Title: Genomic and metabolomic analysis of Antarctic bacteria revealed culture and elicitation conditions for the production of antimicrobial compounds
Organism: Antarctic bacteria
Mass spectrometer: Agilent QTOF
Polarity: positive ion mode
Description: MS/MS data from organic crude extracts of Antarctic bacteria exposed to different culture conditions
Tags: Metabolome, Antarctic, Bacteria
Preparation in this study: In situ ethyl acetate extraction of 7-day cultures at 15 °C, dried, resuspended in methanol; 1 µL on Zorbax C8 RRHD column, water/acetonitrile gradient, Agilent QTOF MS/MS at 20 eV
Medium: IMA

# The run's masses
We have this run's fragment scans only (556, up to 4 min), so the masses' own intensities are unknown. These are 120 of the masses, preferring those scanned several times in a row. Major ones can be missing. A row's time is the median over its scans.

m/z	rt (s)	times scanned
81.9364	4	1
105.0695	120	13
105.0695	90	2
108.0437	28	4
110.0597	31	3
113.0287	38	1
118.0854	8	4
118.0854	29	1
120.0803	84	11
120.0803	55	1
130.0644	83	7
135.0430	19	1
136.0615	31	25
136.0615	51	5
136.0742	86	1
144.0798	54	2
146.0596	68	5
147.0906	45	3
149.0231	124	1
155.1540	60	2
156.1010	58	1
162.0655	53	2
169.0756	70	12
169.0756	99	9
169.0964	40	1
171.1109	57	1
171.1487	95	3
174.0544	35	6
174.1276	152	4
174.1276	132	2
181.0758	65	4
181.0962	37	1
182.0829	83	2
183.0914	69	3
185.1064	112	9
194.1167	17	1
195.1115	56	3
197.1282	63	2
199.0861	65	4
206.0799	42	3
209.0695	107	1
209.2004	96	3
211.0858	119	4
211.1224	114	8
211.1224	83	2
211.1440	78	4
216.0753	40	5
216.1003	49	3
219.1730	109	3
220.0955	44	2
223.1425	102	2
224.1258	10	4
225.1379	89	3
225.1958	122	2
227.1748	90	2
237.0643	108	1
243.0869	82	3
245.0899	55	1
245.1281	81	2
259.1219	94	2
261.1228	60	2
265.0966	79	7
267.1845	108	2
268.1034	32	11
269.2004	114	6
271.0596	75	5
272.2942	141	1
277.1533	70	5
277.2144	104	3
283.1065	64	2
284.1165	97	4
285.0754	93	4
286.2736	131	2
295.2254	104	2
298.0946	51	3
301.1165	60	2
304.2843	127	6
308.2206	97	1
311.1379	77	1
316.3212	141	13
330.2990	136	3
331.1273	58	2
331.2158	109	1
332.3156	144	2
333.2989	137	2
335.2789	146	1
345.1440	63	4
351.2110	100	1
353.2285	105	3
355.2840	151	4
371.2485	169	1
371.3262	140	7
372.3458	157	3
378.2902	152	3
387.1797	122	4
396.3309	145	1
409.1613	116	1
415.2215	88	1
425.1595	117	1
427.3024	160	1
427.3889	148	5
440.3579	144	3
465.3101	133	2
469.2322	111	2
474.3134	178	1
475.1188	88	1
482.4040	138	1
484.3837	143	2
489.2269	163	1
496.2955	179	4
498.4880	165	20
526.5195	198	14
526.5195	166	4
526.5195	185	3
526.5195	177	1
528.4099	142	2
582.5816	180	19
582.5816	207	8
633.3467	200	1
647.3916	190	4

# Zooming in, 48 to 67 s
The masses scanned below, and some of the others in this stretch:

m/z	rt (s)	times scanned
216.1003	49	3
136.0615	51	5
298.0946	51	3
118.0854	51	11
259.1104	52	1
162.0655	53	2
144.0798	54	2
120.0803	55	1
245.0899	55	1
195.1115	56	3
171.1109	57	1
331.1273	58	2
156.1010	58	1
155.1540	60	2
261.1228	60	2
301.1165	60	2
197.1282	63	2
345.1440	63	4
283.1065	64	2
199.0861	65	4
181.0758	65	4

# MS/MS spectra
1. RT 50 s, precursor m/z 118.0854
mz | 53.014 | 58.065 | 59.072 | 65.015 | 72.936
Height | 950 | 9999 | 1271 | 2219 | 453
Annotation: Composition C5H12NO2+; not identified further.
Annotated peaks:
- 58.065 = C3H8N+ loss of C2H4O2

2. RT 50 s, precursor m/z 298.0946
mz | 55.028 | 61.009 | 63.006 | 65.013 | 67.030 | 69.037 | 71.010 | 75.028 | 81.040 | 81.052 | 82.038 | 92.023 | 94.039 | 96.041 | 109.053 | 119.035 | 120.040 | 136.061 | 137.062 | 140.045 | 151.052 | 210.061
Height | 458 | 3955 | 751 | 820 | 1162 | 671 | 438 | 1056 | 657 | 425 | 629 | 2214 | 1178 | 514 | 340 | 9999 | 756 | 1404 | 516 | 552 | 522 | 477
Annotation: C11H15N5O3S, [M+H]+: 5'-methylthioadenosine or an isomer (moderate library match). CSCC1OC(n2cnc3c(N)ncnc32)C(O)C1O.
Annotated peaks:
- 136.061 = C5H6N5+ loss of C6H10O3S
- 119.035 = C5H3N4+ loss of C6H13NO3S
- 94.039 = C4H4N3+
- 92.023 = C4H2N3+
- 82.038 = C3H4N3+
- 67.030 = C3H3N2+
- 65.013 = C3HN2+
- 61.009 = C2H5S+
- 55.028 = C2H3N2+

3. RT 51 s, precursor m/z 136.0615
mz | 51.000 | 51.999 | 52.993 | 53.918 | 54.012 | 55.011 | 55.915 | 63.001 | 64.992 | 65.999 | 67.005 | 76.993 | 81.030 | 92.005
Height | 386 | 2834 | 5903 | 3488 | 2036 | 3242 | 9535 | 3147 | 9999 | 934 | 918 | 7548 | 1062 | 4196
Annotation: Best ion formula, uncertain: C5H6N5+. Some main peaks are unassigned, so the spectrum may be mixed.

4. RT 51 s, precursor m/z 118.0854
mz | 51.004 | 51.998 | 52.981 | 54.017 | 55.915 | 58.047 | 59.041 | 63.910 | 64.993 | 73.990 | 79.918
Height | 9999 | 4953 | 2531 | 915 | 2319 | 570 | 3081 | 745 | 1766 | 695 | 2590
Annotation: Best ion formula, uncertain: C5H12NO2+. Some main peaks are unassigned, so the spectrum may be mixed.

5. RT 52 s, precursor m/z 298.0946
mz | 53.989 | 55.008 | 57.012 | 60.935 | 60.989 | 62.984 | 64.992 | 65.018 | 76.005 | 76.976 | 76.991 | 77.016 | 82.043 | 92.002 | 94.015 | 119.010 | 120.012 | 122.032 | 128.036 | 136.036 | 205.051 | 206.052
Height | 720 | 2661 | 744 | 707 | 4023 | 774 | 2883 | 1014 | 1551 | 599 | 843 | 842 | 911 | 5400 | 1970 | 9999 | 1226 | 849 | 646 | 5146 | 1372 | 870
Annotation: Likely 5'-methylthioadenosine, CSCC1OC(n2cnc3c(N)ncnc32)C(O)C1O (C11H15N5O3S, [M+H]+). Likely class: 5'-deoxyribonucleosides. A better scan would help confirm this.
Candidates for C11H15N5O3S [M+H]+, with the chance of each:
- 5'-methylthioadenosine, CSCC1OC(n2cnc3c(N)ncnc32)C(O)C1O: 0.77
- not listed: 0.23

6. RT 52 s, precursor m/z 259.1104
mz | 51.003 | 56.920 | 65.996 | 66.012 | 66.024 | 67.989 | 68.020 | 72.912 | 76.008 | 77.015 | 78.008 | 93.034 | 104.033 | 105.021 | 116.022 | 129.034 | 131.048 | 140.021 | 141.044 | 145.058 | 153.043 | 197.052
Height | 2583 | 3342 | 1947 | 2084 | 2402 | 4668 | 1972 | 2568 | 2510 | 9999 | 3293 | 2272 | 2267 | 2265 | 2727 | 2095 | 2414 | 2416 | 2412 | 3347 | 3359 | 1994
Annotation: Fragments with one fitting formula: 104.033 C3H6NO3+. Formula candidates: C11H19N2O3S+ 0.14. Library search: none.

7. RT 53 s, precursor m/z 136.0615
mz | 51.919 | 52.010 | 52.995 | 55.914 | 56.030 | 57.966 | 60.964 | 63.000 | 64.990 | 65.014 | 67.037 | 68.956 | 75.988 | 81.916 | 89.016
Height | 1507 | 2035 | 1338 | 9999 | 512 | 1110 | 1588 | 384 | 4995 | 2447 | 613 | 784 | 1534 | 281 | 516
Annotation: Best ion formula, uncertain: C5H6N5+. A better scan would help confirm this. Some main peaks are unassigned, so the spectrum may be mixed.

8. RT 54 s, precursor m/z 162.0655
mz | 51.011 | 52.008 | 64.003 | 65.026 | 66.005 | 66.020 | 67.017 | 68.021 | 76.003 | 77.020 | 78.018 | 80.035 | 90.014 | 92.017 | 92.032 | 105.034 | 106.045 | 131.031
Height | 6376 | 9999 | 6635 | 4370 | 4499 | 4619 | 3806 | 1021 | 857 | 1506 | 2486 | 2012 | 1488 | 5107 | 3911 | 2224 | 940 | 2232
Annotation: Composition C8H8N3O+; not identified further. A better scan would help confirm this. Some main peaks are unassigned, so the spectrum may be mixed.

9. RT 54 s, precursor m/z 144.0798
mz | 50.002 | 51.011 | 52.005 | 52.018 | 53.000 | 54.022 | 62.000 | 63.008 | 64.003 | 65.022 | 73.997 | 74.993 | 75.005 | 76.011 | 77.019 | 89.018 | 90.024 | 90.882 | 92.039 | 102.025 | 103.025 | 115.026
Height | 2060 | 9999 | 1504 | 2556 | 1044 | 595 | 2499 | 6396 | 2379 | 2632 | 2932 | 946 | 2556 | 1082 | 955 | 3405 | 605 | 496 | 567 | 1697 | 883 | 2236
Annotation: Composition C10H10N+; not identified further. A better scan would help confirm this. Some main peaks are unassigned, so the spectrum may be mixed.

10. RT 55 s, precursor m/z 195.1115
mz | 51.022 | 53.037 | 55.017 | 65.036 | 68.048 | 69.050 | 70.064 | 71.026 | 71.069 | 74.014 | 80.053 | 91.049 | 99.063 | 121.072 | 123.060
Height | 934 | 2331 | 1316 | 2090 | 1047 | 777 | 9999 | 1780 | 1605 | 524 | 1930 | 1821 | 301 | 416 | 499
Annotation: Tentatively O=C1C2CCCN2C(=O)C2CCCN12 or a related isomer (C10H14N2O2, [M+H]+).
Annotated peaks:
- 91.049 = C2H7N2O2+ loss of C8H8
- 70.064 = C4H8N+ loss of C6H7NO2
- 68.048 = C4H6N+ loss of C6H9NO2
- 55.017 = C3H3O+ loss of C7H12N2O
- 53.037 = C4H5+ loss of C6H10N2O2
- 51.022 = C4H3+ loss of C6H12N2O2

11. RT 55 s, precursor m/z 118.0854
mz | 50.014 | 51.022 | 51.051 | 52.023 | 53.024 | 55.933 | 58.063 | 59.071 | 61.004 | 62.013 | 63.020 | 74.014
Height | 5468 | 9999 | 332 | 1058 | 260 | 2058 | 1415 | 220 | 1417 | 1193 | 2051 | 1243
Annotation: Composition C5H12NO2+; not identified further. A better scan would help confirm this.
Annotated peaks:
- 51.022 = C4H3+

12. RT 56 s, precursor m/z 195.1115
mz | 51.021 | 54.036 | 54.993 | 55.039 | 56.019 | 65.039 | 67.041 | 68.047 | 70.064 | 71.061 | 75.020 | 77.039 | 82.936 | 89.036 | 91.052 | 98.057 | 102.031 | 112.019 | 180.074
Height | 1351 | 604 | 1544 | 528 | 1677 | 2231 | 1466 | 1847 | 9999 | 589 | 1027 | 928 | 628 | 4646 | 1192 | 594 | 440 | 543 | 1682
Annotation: Composition C10H15N2O2+; not identified further. A better scan would help confirm this.
Candidates for C10H14N2O2 [M+H]+, with the chance of each:
- O=C1C2CCCN2C(=O)C2CCCN12: 0.21
- not listed: 0.79
Annotated peaks:
- 91.052 = C2H7N2O2+ loss of C8H8
- 77.039 = C6H5+ loss of C4H10N2O2
- 71.061 = C3H7N2+ loss of C7H8O2
- 70.064 = C4H8N+ loss of C6H7NO2
- 65.039 = C5H5+ loss of C5H10N2O2
- 51.021 = C4H3+ loss of C6H12N2O2

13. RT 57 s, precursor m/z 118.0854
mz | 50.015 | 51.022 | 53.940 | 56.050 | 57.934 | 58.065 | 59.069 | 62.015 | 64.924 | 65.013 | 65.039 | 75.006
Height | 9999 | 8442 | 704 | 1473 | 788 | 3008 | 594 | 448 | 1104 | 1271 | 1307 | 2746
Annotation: Best ion formula, uncertain: C5H12NO2+.
Annotated peaks:
- 65.039 = C5H5+ loss of 2 H2O + NH3
- 58.065 = C3H8N+ loss of C2H4O2
- 56.050 = C3H6N+ loss of C2H6O2
- 51.022 = C4H3+

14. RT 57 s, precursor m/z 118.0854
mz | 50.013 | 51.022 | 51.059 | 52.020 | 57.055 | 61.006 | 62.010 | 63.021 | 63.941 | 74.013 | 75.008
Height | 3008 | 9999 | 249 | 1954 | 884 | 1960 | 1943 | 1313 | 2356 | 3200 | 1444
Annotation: Best ion formula, uncertain: C5H12NO2+. A better scan would help confirm this. Some main peaks are unassigned, so the spectrum may be mixed.

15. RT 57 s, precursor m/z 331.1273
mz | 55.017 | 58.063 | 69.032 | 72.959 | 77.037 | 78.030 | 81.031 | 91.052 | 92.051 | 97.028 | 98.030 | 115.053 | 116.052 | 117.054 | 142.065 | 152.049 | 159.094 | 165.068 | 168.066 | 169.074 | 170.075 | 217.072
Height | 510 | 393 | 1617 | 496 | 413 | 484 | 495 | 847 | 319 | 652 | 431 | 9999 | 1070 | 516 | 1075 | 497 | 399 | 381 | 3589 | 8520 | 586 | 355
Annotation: Precursor loses C6H10O5 to 169.074. Fragments with one fitting formula: 142.065 C10H8N+, 55.017 C3H3O+. No confident formula. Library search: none.

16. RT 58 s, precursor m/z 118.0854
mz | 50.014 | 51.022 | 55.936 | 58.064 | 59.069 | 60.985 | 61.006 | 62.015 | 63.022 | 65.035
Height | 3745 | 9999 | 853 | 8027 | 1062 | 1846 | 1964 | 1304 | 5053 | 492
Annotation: Best ion formula, uncertain: C5H12NO2+.
Annotated peaks:
- 58.064 = C3H8N+ loss of C2H4O2
- 51.022 = C4H3+

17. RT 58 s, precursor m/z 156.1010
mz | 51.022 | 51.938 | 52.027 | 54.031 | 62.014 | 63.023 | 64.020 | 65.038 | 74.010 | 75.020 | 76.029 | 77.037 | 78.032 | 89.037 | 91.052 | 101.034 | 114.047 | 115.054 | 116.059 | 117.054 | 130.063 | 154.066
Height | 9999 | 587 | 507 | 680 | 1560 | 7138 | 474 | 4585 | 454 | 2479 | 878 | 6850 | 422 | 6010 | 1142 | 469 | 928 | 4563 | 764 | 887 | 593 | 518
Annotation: Composition C8H14NO2+; not identified further.
Annotated peaks:
- 89.037 = C7H5+
- 77.037 = C6H5+
- 65.038 = C5H5+ loss of C3H9NO2
- 63.023 = C5H3+
- 51.022 = C4H3+ loss of C4H11NO2

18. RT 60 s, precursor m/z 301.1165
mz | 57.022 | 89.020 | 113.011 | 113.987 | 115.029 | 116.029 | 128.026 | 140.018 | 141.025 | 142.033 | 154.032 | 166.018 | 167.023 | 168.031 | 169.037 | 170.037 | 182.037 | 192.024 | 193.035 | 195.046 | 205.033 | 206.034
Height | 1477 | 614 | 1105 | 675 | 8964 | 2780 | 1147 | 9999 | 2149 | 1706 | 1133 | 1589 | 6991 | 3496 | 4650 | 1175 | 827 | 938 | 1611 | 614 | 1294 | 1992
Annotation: C16H17N2O4+; most likely C16H16N2O4 as [M+H]+. No structure assigned. A better scan would help confirm this.
Candidates for C16H16N2O4 [M+H]+, with the chance of each:
- 3,4,5-trihydroxy-1-(9H-pyrido[3,4-b]indol-1-yl)pentan-1-one, O=C(CC(O)C(O)CO)c1nccc2c1[nH]c1ccccc12: 0.42
- not listed: 0.58

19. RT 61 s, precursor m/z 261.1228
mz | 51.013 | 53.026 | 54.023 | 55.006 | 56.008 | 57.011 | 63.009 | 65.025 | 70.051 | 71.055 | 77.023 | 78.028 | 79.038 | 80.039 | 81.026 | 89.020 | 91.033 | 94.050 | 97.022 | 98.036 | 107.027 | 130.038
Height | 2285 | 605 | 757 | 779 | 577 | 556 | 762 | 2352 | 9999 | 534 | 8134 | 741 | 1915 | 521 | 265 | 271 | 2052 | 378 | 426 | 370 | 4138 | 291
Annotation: Composition C14H17N2O3+; not identified further. A better scan would help confirm this.
Annotated peaks:
- 79.038 = C2H7O3+ loss of C12H10N2
- 77.023 = C2H5O3+ loss of C12H12N2
- 63.009 = CH3O3+ loss of C13H14N2

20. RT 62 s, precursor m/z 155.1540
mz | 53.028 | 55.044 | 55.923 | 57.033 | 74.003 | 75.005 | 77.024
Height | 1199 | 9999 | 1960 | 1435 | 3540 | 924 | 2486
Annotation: Best ion formula, uncertain: C9H19N2+. A better scan would help confirm this. Some main peaks are unassigned, so the spectrum may be mixed.

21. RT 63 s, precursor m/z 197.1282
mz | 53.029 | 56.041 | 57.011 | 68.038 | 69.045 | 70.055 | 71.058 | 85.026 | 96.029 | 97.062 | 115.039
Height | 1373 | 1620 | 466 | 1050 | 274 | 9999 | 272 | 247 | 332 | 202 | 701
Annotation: Best ion formula, uncertain: C10H17N2O2+. A better scan would help confirm this. Some main peaks are unassigned, so the spectrum may be mixed.

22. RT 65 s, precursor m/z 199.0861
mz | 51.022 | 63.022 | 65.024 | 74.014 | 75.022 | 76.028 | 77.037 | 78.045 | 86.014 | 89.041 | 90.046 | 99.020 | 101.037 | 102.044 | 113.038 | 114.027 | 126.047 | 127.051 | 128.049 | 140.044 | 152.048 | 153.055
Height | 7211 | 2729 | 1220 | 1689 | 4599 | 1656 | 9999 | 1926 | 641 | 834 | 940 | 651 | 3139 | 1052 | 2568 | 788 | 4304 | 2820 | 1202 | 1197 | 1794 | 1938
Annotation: C12H11N2O+; most likely C12H10N2O as [M+H]+. No structure assigned.
Annotated peaks:
- 152.048 = C11H6N+ loss of CH5NO
- 113.038 = C9H5+ loss of C3H6N2O
- 101.037 = C8H5+ loss of C4H6N2O
- 77.037 = C6H5+ loss of C6H6N2O
- 63.022 = C5H3+ loss of C7H8N2O
- 51.022 = C4H3+ loss of C8H8N2O

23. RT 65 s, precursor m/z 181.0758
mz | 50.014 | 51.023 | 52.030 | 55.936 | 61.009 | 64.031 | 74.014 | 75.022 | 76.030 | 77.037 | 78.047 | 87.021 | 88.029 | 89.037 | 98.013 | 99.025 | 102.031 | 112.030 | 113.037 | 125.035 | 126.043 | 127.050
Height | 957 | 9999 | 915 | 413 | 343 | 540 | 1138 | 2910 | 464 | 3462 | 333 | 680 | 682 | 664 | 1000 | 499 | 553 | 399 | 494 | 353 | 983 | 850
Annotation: Comes out with scan 22, and together they fit one molecule, C12H10N2O, as [M+H]+ there and [M+H-H2O]+ here. The ion is then C12H9N2+.
Annotated peaks:
- 113.037 = C9H5+ loss of C3H4N2
- 89.037 = C7H5+ loss of C5H4N2
- 77.037 = C6H5+ loss of C6H4N2
- 51.023 = C4H3+ loss of C8H6N2

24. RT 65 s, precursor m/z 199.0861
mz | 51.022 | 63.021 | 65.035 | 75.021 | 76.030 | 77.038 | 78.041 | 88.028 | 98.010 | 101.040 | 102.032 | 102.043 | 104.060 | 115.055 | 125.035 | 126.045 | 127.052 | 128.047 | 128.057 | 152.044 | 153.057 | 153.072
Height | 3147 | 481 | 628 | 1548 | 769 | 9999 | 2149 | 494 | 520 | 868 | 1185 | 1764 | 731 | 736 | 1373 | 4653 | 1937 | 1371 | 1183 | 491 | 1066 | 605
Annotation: C12H11N2O+; most likely C12H10N2O as [M+H]+. No structure assigned.
Annotated peaks:
- 115.055 = C9H7+ loss of C3H4N2O
- 102.032 = C7H4N+ loss of C5H7NO
- 101.040 = C8H5+ loss of C4H6N2O
- 77.038 = C6H5+ loss of C6H6N2O
- 51.022 = C4H3+ loss of C8H8N2O

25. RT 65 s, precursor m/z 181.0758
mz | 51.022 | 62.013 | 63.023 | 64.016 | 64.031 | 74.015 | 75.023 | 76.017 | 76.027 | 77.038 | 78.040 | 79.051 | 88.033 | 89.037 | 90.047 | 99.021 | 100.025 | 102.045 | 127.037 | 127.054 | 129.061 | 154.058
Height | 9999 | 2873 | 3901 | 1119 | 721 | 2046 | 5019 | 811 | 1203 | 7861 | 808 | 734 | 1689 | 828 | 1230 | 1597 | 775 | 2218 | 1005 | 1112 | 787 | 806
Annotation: Comes out with scan 22, and together they fit one molecule, C12H10N2O, as [M+H]+ there and [M+H-H2O]+ here. So this ion is probably C12H9N2+.
Annotated peaks:
- 127.054 = C10H7+ loss of C2H2N2
- 77.038 = C6H5+ loss of C6H4N2
- 64.016 = C4H2N+ loss of C8H7N
- 63.023 = C5H3+ loss of C7H6N2
- 51.022 = C4H3+ loss of C8H6N2

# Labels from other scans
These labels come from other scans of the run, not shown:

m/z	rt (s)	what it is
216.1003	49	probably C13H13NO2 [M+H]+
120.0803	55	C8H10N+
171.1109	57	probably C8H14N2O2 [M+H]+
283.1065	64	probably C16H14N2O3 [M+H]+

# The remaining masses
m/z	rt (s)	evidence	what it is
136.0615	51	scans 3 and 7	tentatively C5H6N5+ (the spectrum may be mixed)
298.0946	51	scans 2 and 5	likely 5'-methylthioadenosine, C11H15N5O3S [M+H]+
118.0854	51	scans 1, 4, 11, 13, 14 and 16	C5H12NO2+
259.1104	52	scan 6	no label
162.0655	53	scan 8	probably C8H8N3O+ (the spectrum may be mixed)
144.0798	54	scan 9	probably C10H10N+ (the spectrum may be mixed)
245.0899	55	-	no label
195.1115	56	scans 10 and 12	tentatively O=C1C2CCCN2C(=O)C2CCCN12 or an isomer, C10H14N2O2 [M+H]+
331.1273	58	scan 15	no label
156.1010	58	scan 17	C8H14NO2+
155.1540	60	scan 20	tentatively C9H19N2+ (the spectrum may be mixed)
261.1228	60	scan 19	probably C14H17N2O3+
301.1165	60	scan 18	probably C16H16N2O4 [M+H]+
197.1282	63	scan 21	tentatively C10H17N2O2+ (the spectrum may be mixed)
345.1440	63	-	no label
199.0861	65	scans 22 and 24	probably C12H10N2O [M+H]+
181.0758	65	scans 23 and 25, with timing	probably [M+H-H2O]+ of the molecule that gives 199.0861 (C12H10N2O)

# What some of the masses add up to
- At 65 s, 2 masses probably come from one molecule, C12H10N2O: 199.0861 [M+H]+ and 181.0758 [M+H-H2O]+.